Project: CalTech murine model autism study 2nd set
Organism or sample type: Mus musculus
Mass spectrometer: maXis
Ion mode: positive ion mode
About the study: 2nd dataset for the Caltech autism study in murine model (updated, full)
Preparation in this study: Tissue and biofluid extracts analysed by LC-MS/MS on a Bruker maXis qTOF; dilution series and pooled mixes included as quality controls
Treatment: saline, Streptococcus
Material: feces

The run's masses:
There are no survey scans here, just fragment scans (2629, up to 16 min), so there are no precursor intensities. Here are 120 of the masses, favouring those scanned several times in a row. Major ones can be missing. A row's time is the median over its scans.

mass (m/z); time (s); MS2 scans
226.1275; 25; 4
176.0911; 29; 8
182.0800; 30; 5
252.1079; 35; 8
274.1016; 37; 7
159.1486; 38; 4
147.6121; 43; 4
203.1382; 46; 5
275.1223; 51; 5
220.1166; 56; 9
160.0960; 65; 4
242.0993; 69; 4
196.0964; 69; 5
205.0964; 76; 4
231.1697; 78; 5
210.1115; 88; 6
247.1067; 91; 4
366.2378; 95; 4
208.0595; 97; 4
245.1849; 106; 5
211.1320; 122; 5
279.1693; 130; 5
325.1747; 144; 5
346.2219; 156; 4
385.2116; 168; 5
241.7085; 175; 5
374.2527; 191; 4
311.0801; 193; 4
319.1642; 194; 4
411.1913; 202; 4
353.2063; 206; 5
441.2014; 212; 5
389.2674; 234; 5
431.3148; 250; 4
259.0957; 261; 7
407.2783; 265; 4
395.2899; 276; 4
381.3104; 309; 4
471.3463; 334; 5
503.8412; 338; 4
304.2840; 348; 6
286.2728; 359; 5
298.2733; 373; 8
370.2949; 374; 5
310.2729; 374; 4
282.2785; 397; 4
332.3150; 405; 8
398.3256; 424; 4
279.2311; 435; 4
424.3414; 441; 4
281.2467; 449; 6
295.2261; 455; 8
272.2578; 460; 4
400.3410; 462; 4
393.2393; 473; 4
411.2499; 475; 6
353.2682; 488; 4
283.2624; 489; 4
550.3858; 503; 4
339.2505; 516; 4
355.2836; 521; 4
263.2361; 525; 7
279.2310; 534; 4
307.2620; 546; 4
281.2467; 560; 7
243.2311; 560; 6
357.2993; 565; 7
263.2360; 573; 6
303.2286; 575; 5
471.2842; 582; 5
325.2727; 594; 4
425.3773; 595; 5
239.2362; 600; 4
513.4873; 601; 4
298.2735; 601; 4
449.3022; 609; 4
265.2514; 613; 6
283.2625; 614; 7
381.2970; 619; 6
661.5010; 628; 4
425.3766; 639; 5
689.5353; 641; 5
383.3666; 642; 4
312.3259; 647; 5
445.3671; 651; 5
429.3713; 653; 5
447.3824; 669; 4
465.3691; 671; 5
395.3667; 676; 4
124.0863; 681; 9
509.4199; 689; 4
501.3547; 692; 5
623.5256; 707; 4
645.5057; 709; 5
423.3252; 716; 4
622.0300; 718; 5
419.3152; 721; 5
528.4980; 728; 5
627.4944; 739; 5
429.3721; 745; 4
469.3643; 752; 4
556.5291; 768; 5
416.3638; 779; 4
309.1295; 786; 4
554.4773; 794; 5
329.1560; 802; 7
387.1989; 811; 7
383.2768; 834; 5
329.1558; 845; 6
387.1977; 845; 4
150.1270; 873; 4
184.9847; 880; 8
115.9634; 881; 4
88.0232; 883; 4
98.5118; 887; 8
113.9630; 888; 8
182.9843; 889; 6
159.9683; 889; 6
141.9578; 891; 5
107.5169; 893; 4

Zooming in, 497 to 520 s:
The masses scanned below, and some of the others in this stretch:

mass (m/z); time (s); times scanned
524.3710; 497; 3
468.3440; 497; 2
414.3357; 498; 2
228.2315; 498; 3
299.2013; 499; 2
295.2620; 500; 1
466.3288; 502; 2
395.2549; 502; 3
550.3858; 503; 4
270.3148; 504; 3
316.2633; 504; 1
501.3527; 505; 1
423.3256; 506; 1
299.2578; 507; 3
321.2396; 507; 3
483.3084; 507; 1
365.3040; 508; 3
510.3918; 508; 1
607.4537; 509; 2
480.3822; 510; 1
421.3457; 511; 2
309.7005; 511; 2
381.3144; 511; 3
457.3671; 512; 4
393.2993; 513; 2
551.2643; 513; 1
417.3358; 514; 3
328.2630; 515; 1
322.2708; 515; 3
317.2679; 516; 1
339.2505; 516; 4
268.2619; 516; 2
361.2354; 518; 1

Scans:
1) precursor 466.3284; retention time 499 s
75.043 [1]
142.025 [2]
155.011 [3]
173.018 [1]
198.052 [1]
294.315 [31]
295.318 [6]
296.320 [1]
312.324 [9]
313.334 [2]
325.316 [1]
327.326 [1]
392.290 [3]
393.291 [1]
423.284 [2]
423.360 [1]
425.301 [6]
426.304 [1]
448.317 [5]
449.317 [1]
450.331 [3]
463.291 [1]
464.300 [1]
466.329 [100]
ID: C23H49NO6P+; most likely C23H48NO6P as [M+H]+. No structure assigned. Class: Glycerophospholipids.
Candidates for C23H48NO6P [M+H]+, with the chance of each: CCCCCCCCC=CCCCCCCCCNCCOP(=O)(O)OCC(O)CO (in silico) (9%); something else (91%)
Fragment ions: 155.011 C3H8O5P+; 198.052 C5H13NO5P+; 294.315 C20H40N+ (loss of C3H9O6P); 312.324 C20H42NO+ (loss of C3H7O5P); 392.290 C20H43NO4P+ (loss of C3H6O2); 423.284 C21H44O6P+ (loss of C2H5N); 425.301 C21H46O6P+ (loss of C2H3N); 448.317 C23H47NO5P+ (loss of H2O); 466.329 C23H49NO6P+ precursor

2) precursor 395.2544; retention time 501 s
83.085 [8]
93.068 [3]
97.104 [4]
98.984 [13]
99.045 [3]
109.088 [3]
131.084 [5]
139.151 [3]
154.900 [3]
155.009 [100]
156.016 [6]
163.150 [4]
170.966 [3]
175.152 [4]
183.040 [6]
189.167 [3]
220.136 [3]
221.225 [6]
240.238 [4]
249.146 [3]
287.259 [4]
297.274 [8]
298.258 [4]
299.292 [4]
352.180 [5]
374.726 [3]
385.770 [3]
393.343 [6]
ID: Likely the lipid LPA O-16:1 (C19H39O6P, [M+H]+).
Fragment ions: 83.085 C6H11+; 98.984 H4O4P+; 131.084 C10H11+; 155.009 C3H8O5P+; 183.040 C5H12O5P+; 221.225 C16H29+

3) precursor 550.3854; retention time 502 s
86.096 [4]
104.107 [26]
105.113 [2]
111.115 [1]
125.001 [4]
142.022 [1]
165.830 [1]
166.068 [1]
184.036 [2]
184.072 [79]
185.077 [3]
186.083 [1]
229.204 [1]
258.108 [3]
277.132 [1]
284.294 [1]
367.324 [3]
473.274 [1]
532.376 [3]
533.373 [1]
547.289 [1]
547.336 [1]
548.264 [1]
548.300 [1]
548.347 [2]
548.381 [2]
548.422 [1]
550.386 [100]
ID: lysophosphatidylcholine; LPC 20:1; C28H56NO7P; [M+H]+.
Fragment ions: 86.096 C5H12N+; 104.107 C5H14NO+; 184.072 C5H15NO4P+; 532.376 C28H55NO6P+ (loss of H2O); 550.386 C28H57NO7P+ precursor

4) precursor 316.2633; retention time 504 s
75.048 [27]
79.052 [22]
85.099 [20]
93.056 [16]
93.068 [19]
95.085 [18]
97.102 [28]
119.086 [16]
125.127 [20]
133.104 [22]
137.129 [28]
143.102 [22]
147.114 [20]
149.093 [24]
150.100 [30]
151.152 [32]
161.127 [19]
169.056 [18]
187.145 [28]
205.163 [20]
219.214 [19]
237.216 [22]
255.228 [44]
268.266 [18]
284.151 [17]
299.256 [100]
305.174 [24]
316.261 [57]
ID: Small ions: 119.086 C9H11+, 95.085 C7H11+.

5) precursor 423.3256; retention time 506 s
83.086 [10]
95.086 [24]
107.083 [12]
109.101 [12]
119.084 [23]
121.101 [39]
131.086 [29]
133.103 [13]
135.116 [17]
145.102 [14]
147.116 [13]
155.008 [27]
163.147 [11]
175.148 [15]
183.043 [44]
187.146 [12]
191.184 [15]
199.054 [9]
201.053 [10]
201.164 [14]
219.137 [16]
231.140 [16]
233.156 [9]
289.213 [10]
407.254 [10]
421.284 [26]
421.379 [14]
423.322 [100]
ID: Ion formula probably C29H43O2+. Possibly formed in the source.

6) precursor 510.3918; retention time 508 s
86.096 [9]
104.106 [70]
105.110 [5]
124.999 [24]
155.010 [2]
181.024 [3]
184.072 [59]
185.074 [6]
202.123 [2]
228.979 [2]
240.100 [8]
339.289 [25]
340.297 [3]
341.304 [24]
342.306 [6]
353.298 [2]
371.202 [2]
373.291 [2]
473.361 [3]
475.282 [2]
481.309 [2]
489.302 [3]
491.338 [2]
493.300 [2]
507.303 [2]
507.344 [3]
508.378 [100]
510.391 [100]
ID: The ion is C26H57NO6P+.
Fragment ions: 86.096 C5H12N+; 104.106 C5H14NO+; 124.999 C2H6O4P+; 184.072 C5H15NO4P+; 341.304 C21H41O3+; 510.391 C26H57NO6P+ precursor

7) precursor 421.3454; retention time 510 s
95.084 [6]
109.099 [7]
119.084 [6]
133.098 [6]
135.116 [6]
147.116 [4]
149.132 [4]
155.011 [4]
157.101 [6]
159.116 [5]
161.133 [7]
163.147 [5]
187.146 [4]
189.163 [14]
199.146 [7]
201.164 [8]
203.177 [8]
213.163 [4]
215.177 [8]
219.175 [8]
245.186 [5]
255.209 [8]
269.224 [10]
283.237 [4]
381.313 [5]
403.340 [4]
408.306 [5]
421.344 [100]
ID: The ion is C30H45O+.
Fragment ions: 95.084 C7H11+; 119.084 C9H11+; 135.116 C10H15+; 147.116 C11H15+; 149.132 C11H17+; 157.101 C12H13+; 159.116 C12H15+; 161.133 C12H17+; 163.147 C12H19+; 189.163 C14H21+; 199.146 C15H19+; 201.164 C15H21+; 213.163 C16H21+; 255.209 C19H27+ (loss of C11H18O); 381.313 C27H41O+ (loss of C3H4); 421.344 C30H45O+ precursor

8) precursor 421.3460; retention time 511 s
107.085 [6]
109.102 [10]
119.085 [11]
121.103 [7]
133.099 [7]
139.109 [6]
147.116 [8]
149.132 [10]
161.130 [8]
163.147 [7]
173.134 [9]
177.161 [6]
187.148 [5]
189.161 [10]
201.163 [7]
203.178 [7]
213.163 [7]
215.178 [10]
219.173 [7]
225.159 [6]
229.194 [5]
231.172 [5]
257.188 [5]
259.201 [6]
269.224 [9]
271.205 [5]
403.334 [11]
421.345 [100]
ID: Ion formula probably C30H45O+.

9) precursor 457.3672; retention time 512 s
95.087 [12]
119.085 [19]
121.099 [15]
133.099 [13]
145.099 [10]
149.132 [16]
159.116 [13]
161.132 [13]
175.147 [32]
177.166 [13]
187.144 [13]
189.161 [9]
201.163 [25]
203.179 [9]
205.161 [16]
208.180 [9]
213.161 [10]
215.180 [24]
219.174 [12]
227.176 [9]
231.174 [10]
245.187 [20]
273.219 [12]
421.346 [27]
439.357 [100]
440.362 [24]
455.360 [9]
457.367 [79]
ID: C30H49O3+; most likely C30H48O3 as [M+H]+. No structure assigned.
Fragment ions: 119.085 C9H11+; 149.132 C11H17+; 159.116 C12H15+; 161.132 C12H17+; 175.147 C13H19+; 201.163 C15H21+; 203.179 C15H23+; 219.174 C15H23O+; 231.174 C16H23O+; 421.346 C30H45O+ (loss of 2 H2O); 439.357 C30H47O2+ (loss of H2O)

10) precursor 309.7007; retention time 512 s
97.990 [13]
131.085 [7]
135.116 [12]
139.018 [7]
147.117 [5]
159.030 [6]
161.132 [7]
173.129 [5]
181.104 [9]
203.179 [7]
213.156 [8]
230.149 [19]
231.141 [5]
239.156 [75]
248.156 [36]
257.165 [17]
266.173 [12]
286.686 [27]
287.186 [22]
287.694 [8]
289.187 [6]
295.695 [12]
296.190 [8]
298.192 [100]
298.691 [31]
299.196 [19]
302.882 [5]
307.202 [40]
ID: No annotation.

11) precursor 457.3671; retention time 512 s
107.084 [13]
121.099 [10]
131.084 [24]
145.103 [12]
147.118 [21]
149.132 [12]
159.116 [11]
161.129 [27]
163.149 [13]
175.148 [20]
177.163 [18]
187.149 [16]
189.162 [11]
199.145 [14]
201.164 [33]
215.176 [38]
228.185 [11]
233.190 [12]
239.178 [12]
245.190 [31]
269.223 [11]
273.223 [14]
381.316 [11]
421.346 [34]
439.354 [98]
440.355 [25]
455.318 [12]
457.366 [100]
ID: Ion formula probably C30H49O3+. A better scan would help confirm this.

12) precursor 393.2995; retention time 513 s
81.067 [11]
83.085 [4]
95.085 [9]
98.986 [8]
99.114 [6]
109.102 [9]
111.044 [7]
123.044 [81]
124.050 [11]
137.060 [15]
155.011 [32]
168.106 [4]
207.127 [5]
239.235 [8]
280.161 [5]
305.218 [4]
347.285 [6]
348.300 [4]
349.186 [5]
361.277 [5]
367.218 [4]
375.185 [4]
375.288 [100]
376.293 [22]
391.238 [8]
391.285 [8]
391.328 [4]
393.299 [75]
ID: C24H41O4+; most likely C24H40O4 as [M+H]+. No structure assigned.
Fragment ions: 83.085 C6H11+; 95.085 C7H11+; 111.044 C6H7O2+; 123.044 C7H7O2+; 137.060 C8H9O2+; 375.288 C24H39O3+ (loss of H2O); 393.299 C24H41O4+ precursor

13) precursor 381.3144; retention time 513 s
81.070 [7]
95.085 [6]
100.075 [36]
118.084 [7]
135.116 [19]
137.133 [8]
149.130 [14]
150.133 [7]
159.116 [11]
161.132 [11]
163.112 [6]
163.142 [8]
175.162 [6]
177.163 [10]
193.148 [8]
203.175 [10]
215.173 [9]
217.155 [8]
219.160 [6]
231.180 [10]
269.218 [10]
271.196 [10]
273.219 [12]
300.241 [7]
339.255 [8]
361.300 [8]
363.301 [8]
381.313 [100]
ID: Ion formula probably C27H41O+. A better scan would help confirm this.

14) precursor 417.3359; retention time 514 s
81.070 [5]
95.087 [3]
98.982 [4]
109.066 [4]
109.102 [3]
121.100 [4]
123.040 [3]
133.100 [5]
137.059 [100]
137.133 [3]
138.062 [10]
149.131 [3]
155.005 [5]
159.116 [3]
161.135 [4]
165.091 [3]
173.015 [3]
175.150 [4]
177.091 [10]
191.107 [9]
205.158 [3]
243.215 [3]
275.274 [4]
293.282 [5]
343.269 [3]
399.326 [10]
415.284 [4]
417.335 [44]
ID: C27H45O3+; most likely C27H44O3 as [M+H]+. No structure assigned.
Fragment ions: 81.070 C6H9+; 121.100 C9H13+; 133.100 C10H13+; 137.059 C8H9O2+; 177.091 C11H13O2+; 293.282 C20H37O+ (loss of C7H8O2); 399.326 C27H43O2+ (loss of H2O); 417.335 C27H45O3+ precursor

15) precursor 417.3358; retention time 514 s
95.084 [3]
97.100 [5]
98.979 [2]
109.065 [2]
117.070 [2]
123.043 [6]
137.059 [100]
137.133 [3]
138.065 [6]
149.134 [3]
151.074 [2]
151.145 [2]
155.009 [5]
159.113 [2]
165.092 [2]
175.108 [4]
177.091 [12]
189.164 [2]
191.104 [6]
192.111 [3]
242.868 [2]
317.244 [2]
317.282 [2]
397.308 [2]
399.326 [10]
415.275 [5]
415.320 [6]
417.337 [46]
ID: The ion is C27H45O3+.
Candidates for C27H46O4 [M+H-H2O]+, with the chance of each: [16]-Gingerol, CCCCCCCCCCCCCCCC(O)CC(=O)CCc1ccc(O)c(OC)c1 (20%); something else (80%)
Fragment ions: 97.100 C7H13+; 123.043 C7H7O2+; 137.059 C8H9O2+; 399.326 C27H43O2+ (loss of H2O); 417.337 C27H45O3+ precursor

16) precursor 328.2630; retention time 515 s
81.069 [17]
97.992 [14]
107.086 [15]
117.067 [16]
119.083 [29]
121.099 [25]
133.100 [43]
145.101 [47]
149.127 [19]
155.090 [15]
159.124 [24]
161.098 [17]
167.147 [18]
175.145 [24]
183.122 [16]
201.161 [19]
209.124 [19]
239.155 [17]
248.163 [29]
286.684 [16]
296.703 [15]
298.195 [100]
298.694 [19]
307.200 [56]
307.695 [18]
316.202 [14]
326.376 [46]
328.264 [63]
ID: Small ions: 145.101 C11H13+, 133.100 C10H13+, 107.086 C8H11+.

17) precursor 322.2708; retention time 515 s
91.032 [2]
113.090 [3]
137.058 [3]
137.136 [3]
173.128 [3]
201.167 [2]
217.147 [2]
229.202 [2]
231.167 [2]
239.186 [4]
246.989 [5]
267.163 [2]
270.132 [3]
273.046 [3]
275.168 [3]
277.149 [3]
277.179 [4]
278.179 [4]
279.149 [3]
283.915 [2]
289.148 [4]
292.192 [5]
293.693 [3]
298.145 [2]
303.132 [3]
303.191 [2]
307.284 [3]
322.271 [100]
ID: The ion is C18H37NNaO2+. This ion alone may not settle the call.

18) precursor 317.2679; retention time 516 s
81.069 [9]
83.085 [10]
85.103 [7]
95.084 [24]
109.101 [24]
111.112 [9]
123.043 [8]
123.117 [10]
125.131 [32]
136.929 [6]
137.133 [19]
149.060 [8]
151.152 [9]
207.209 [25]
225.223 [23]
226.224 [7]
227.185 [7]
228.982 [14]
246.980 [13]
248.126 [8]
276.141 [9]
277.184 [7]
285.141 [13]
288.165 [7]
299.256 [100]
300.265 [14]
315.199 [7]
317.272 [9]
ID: A weak lead: MG 15:0, C18H36O4, [M+H]+.
Fragment ions: 81.069 C6H9+; 83.085 C6H11+; 95.084 C7H11+; 109.101 C8H13+; 123.117 C9H15+; 125.131 C9H17+ (loss of C9H20O4); 299.256 C18H35O3+ (loss of H2O)

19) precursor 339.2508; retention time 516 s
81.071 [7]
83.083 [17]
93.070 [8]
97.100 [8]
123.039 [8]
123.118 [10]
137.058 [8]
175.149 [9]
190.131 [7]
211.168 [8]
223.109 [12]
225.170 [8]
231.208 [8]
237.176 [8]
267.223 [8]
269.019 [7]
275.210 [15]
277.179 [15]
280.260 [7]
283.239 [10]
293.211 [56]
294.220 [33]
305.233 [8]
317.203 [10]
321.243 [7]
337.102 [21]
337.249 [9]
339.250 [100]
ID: Comes out with scan 18, and together they fit one molecule, C18H36O4, as [M+H]+ there and [M+Na]+ here. From this scan alone: Ion formula probably C20H35O4+. A better scan would help confirm this.

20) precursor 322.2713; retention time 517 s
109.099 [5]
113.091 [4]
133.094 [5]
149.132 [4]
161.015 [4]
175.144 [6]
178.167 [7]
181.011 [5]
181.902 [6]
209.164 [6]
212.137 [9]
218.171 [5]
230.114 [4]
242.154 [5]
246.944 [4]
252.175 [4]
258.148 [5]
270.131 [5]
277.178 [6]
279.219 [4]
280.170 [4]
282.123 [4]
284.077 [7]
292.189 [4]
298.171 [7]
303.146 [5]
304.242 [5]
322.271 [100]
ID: The ion is C18H37NNaO2+. This ion alone may not settle the call.

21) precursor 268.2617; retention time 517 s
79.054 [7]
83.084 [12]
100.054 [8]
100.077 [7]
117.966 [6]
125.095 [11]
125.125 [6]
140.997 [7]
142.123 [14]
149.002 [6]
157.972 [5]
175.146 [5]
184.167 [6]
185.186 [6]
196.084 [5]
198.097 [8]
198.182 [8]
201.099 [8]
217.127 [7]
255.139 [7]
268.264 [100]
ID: Ion formula probably C17H34NO+. A better scan would help confirm this.

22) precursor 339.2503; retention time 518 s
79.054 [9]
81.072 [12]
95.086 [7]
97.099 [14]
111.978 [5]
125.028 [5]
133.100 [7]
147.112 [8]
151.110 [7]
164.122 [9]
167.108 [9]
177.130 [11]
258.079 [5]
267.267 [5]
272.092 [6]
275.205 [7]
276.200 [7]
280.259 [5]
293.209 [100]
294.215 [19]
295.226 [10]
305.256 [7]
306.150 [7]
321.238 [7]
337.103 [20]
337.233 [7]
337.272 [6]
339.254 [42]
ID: Elutes with scan 18, and the two masses fit one molecule, C18H36O4, as [M+H]+ there and [M+Na]+ here. Going by this scan only: Ion formula probably C20H35O4+. A better scan would help confirm this.
Fragment ions: 79.054 C6H7+; 95.086 C7H11+; 267.267 C18H35O+ (loss of C2O3); 293.209 C18H29O3+ (loss of C2H6O); 295.226 C18H31O3+ (loss of C2H4O); 339.254 C20H35O4+ precursor

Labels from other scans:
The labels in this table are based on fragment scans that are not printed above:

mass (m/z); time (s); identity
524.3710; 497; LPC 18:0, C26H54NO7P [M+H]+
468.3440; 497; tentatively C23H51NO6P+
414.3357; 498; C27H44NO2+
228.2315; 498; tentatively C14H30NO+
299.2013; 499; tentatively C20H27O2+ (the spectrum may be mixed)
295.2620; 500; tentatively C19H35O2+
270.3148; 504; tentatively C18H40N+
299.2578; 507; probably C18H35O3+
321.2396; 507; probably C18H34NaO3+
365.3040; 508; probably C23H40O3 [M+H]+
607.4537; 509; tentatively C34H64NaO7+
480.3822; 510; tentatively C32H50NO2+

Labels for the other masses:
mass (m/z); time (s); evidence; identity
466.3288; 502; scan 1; probably C23H48NO6P [M+H]+
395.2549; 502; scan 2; likely LPA O-16:1, C19H39O6P [M+H]+
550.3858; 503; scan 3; LPC 20:1, C28H56NO7P [M+H]+
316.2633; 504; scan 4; unknown
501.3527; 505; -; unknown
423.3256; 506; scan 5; tentatively C29H43O2+
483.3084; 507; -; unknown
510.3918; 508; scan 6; C26H57NO6P+
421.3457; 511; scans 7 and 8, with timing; probably [M+H-2H2O]+ of the molecule that gives 457.3671 (C30H48O3)
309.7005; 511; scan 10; unknown
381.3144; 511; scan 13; tentatively C27H41O+
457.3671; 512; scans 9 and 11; probably C30H48O3 [M+H]+
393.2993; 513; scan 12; probably C24H40O4 [M+H]+
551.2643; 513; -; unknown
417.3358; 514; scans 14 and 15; probably C27H44O3 [M+H]+
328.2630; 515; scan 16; unknown
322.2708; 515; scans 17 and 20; probably C18H37NNaO2+
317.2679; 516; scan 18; tentatively MG 15:0, C18H36O4 [M+H]+
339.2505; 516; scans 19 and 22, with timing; tentatively C20H35O4+, though it may just be [M+Na]+ of the molecule that gives 317.2679 (tentatively MG 15:0)
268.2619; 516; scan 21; tentatively C17H34NO+
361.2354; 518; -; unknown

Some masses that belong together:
- At 512 s, 2 masses probably come from one molecule, C30H48O3: 457.3671 [M+H]+ and 421.3457 [M+H-2H2O]+.